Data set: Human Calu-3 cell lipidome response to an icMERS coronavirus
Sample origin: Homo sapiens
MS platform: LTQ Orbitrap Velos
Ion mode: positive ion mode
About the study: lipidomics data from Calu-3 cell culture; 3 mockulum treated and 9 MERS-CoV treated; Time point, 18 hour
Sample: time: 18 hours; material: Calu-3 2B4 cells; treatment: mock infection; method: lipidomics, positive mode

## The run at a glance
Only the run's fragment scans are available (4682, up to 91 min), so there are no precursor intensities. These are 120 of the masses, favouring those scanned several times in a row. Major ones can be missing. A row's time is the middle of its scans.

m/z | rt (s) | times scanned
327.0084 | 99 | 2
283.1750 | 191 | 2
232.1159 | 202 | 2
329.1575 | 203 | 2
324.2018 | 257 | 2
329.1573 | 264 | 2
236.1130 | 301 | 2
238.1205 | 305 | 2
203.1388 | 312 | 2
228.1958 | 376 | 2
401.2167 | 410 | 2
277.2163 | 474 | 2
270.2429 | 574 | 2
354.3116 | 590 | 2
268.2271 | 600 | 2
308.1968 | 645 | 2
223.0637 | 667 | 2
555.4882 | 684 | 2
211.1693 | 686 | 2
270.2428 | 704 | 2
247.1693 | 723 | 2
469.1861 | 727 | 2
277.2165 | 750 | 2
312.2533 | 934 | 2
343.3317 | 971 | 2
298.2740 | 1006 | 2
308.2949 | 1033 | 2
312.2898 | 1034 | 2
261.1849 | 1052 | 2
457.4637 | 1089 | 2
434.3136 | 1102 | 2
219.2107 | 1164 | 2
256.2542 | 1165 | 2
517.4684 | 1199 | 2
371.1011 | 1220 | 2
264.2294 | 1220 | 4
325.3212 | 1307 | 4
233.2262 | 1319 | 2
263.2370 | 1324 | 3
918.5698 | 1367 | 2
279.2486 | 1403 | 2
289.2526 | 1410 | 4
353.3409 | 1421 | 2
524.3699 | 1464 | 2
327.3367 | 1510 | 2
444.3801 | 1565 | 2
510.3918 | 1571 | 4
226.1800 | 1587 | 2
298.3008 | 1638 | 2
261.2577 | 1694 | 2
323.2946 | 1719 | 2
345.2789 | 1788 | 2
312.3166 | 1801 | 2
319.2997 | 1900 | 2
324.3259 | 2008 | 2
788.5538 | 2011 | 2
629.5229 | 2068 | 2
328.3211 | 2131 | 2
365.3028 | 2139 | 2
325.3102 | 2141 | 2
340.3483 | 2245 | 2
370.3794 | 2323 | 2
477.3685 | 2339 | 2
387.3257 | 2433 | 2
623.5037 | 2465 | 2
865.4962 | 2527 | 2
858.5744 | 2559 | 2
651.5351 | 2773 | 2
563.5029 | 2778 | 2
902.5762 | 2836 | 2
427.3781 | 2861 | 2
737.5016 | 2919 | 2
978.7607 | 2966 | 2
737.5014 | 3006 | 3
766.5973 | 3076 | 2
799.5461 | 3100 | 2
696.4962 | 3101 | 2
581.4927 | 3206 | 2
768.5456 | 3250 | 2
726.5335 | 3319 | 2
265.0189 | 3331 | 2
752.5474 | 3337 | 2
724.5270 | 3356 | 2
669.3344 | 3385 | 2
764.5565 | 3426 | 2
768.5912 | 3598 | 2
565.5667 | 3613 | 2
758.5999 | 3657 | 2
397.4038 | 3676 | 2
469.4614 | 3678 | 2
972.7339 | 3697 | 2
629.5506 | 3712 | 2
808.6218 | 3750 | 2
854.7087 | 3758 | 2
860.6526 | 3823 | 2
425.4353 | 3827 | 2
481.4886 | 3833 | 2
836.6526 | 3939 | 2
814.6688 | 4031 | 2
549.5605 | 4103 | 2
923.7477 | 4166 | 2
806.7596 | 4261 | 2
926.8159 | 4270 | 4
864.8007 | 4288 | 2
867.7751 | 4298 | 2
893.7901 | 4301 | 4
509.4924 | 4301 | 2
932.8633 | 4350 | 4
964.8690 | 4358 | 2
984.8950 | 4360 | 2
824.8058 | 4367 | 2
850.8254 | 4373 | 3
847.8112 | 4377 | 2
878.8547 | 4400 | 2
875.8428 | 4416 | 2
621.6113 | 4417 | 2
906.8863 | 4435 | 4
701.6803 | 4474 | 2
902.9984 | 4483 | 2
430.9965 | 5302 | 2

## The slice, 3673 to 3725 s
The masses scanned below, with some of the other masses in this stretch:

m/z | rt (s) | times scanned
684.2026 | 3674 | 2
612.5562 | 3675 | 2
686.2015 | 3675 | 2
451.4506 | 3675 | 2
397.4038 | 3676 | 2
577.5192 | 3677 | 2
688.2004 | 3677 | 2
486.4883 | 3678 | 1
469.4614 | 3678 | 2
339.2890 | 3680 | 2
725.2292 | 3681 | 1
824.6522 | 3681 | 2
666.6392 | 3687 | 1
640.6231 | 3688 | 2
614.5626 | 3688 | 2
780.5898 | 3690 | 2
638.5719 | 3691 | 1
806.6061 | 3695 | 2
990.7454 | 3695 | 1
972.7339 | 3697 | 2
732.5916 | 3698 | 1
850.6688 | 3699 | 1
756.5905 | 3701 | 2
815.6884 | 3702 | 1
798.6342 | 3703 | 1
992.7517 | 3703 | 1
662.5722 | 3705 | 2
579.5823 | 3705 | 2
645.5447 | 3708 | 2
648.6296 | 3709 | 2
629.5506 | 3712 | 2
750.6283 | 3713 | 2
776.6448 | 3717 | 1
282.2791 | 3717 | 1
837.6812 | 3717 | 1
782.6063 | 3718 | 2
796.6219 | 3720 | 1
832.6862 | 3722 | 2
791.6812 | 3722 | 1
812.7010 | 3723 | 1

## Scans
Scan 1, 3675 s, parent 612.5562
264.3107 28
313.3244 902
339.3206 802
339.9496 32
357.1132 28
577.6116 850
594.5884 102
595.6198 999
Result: Tentative composition C37H74NO5+. Much of the strong signal is not assigned to this ion.

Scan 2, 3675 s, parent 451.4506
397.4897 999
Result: Tentative composition C30H59O2+. This ion alone may not settle the call. Much of the strong signal is not assigned to this ion.

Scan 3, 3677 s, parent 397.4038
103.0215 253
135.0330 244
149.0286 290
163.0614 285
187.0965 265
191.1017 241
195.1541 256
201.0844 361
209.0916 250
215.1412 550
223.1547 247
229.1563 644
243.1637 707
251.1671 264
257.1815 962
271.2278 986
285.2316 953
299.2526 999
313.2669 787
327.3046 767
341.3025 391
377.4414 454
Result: Tentative composition C26H53O2+. Much of the strong signal is not assigned to this ion.

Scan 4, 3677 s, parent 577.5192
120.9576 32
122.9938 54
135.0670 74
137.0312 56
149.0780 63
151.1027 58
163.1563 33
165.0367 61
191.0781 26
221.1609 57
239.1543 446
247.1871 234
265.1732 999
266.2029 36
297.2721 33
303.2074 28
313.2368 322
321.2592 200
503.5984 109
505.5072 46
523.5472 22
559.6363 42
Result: The ion is C37H69O4+. This scan alone may not settle the call.

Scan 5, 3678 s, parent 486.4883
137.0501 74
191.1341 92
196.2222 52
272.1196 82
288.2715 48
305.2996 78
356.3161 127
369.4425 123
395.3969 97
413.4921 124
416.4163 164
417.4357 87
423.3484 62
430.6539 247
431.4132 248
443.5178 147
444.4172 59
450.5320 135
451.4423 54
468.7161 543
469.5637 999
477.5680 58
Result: Tentative composition C30H64NO3+. This scan alone may not settle the call. Much of the strong signal is not assigned to this ion.

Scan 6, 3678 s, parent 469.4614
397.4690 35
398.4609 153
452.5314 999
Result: Tentative composition C30H61O3+. This scan alone may not settle the call. Much of the strong signal is not assigned to this ion.

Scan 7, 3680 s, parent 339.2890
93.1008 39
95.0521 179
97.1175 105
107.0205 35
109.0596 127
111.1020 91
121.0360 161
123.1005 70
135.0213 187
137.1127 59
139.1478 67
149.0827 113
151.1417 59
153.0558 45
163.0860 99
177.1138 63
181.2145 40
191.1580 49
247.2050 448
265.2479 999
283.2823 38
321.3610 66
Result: Tentative composition C21H39O3+. This scan alone may not settle the call. Much of the strong signal is not assigned to this ion.

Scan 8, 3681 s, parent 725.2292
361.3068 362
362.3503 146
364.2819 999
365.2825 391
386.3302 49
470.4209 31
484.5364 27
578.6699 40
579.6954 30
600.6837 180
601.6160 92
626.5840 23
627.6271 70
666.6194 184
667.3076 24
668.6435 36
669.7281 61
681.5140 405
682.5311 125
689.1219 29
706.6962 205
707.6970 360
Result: Tentative composition C33H41O18+.

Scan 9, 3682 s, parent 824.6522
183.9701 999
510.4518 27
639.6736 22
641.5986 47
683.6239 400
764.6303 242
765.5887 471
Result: The ion is C48H91NO7P+. This scan alone may not settle the call.

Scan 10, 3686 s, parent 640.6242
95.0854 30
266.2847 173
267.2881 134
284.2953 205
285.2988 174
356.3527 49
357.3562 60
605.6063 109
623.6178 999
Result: The ion is C40H82NO4+.

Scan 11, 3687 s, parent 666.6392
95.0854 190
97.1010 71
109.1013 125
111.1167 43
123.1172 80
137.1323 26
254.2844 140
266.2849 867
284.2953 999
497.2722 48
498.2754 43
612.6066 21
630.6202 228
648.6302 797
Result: Tentatively the lipid Cer 42:1;O3 (C42H83NO4, [M+H]+). (p = 0.60).
Peak assignments:
648.6302 = C42H82NO3+ (loss of H2O)
630.6202 = C42H80NO2+ (loss of 2 H2O)
284.2953 = C18H38NO+
266.2849 = C18H36N+
254.2844 = C17H36N+
123.1172 = C9H15+
111.1167 = C8H15+
109.1013 = C8H13+
97.1010 = C7H13+
95.0854 = C7H11+

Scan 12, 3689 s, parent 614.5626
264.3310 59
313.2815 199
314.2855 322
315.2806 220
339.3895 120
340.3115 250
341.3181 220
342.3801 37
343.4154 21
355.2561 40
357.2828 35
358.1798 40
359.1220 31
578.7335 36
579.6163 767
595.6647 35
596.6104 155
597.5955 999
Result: Tentative composition C37H74NO5+. What was isolated is the M+2 isotope of that ion.

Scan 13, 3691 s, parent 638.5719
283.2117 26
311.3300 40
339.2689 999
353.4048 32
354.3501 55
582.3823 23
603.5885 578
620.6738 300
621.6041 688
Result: Likely inorganic or metal-containing ion. (p = 0.80)

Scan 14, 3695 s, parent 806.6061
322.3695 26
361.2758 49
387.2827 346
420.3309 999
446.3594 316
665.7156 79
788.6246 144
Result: Tentative composition C47H85NO7P+.

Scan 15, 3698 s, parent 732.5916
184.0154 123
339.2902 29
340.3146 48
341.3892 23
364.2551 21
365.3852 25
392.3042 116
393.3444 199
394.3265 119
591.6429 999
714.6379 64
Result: Tentative composition C41H83NO7P+. This scan alone may not settle the call. Much of the strong signal is not assigned to this ion.

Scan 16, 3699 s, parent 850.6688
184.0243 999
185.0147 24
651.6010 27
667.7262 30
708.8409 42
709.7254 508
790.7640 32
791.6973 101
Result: Tentative composition C50H93NO7P+. This scan alone may not settle the call.

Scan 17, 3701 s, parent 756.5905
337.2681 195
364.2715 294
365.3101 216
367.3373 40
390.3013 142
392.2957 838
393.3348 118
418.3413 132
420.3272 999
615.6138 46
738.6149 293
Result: Tentative composition C43H83NO7P+. This scan alone may not settle the call.

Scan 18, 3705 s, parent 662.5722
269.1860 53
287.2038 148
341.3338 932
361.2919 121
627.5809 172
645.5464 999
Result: Tentative composition C41H76NO5+.

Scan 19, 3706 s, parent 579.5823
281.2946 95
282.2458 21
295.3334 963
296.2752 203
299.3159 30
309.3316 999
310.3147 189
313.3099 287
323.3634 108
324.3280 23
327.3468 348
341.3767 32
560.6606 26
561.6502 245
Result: The ion is C37H75N2O2+. This scan alone may not settle the call.

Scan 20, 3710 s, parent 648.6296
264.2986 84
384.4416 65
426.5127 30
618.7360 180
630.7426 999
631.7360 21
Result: The ion is C42H82NO3+. This scan alone may not settle the call. Much of the strong signal is not assigned to this ion.

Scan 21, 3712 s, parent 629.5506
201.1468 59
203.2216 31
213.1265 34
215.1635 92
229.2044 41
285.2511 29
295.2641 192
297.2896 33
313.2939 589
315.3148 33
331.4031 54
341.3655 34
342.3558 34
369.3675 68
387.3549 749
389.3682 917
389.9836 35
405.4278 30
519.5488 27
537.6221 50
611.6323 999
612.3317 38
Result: Tentative composition C41H73O4+. This scan alone may not settle the call. Much of the strong signal is not assigned to this ion.

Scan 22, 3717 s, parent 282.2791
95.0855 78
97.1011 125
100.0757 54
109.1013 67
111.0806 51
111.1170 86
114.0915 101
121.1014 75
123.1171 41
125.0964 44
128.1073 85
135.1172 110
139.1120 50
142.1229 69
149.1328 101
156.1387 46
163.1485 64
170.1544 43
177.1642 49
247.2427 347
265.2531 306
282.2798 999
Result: Tentatively the lipid FA 18:1 amide (C18H35NO, [M+H]+). (p = 0.61).
Peak assignments:
282.2798 = C18H36NO+ precursor
265.2531 = C18H33O+ (loss of NH3)
247.2427 = C18H31+ (loss of H2O + NH3)
170.1544 = C10H20NO+
156.1387 = C9H18NO+
149.1328 = C11H17+
142.1229 = C8H16NO+
139.1120 = C9H15O+
135.1172 = C10H15+
128.1073 = C7H14NO+
125.0964 = C8H13O+
123.1171 = C9H15+
121.1014 = C9H13+
114.0915 = C6H12NO+
111.1170 = C8H15+
111.0806 = C7H11O+
109.1013 = C8H13+
100.0757 = C5H10NO+
97.1011 = C7H13+
95.0855 = C7H11+

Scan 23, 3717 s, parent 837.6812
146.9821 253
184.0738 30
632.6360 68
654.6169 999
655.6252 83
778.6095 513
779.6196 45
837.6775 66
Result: Probably SM 42:1;O2, C47H95N2O6P, as [M+Na]+. (p = 0.82).
Peak assignments:
837.6775 = C47H95N2NaO6P+ precursor
778.6095 = C44H86NNaO6P+ (loss of C3H9N)
632.6360 = C42H82NO2+
146.9821 = C2H5NaO4P+

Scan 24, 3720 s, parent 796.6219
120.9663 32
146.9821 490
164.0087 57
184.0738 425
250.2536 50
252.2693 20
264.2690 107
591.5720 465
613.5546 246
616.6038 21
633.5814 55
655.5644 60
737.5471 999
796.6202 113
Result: Tentative composition C44H88NNaO7P+. (p = 0.80). Class: Glycerophospholipids.
Peak assignments:
796.6202 = C44H88NNaO7P+ precursor
737.5471 = C41H79NaO7P+ (loss of C3H9N)
591.5720 = C39H75O3+
264.2690 = C18H34N+
250.2536 = C17H32N+
164.0087 = C2H8NNaO4P+
146.9821 = C2H5NaO4P+

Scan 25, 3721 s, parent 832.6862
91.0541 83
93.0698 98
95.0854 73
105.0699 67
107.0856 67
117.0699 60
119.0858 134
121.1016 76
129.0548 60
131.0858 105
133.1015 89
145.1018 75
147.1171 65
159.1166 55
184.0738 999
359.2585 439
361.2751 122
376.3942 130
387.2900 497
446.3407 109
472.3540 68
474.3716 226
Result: By mass alone: 159.1166 C12H15+, 147.1171 C11H15+, 145.1018 C11H13+, 133.1015 C10H13+, 131.0858 C10H11+, 129.0548 C6H9O3+, 121.1016 C9H13+, 119.0858 C9H11+, 117.0699 C9H9+, 107.0856 C8H11+, 105.0699 C8H9+, 95.0854 C7H11+, 93.0698 C7H9+, 91.0541 C7H7+. No formula scored well. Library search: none.

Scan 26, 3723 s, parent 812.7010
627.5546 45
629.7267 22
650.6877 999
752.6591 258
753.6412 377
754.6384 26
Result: Tentative composition C48H94NO8+. This scan alone may not settle the call.

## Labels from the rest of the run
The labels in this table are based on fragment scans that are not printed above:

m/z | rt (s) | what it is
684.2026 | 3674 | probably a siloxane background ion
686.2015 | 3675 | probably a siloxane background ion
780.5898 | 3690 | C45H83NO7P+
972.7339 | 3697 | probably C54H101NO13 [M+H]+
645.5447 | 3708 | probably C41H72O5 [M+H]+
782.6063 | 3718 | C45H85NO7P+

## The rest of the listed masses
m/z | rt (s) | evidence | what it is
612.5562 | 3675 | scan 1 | tentatively C37H74NO5+ (the spectrum may be mixed)
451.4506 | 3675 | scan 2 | tentatively C30H59O2+ (the spectrum may be mixed)
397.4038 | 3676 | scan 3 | tentatively C26H53O2+ (the spectrum may be mixed)
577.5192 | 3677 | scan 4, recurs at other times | probably C37H69O4+ (perhaps background, or a peak's tail)
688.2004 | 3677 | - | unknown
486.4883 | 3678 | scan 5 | tentatively C30H64NO3+ (the spectrum may be mixed)
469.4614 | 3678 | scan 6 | tentatively C30H61O3+ (the spectrum may be mixed)
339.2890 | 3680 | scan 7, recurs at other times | tentatively C21H39O3+ (the spectrum may be mixed) (perhaps background, or a peak's tail)
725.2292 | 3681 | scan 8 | tentatively C33H41O18+
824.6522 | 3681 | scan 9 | probably C48H91NO7P+
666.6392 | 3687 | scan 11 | tentatively Cer 42:1;O3, C42H83NO4 [M+H]+
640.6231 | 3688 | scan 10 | probably C40H82NO4+
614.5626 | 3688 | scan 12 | perhaps an isotope peak of C37H74NO5+
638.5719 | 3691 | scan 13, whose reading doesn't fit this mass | unknown
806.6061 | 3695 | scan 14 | tentatively C47H85NO7P+
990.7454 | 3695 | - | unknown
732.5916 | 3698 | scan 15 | tentatively C41H83NO7P+ (the spectrum may be mixed)
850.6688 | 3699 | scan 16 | tentatively C50H93NO7P+
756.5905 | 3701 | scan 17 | tentatively C43H83NO7P+
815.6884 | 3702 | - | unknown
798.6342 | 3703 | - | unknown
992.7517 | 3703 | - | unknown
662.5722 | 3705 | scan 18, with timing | probably [M+NH4]+ of the molecule that gives 645.5447 (C41H72O5)
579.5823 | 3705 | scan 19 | probably C37H75N2O2+
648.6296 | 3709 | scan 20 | probably C42H82NO3+ (the spectrum may be mixed)
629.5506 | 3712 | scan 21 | tentatively C41H73O4+ (the spectrum may be mixed)
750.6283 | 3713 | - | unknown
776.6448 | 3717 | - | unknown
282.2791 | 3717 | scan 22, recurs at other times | tentatively FA 18:1 amide, C18H35NO [M+H]+, usually a lab contaminant (perhaps background, or a peak's tail)
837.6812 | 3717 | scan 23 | likely SM 42:1;O2, C47H95N2O6P [M+Na]+
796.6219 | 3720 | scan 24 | tentatively C44H88NNaO7P+
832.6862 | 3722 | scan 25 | unknown
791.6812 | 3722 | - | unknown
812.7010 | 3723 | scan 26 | tentatively C48H94NO8+

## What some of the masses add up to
- At 3708 s, 2 masses probably come from one molecule, C41H72O5: 645.5447 [M+H]+ and 662.5722 [M+NH4]+.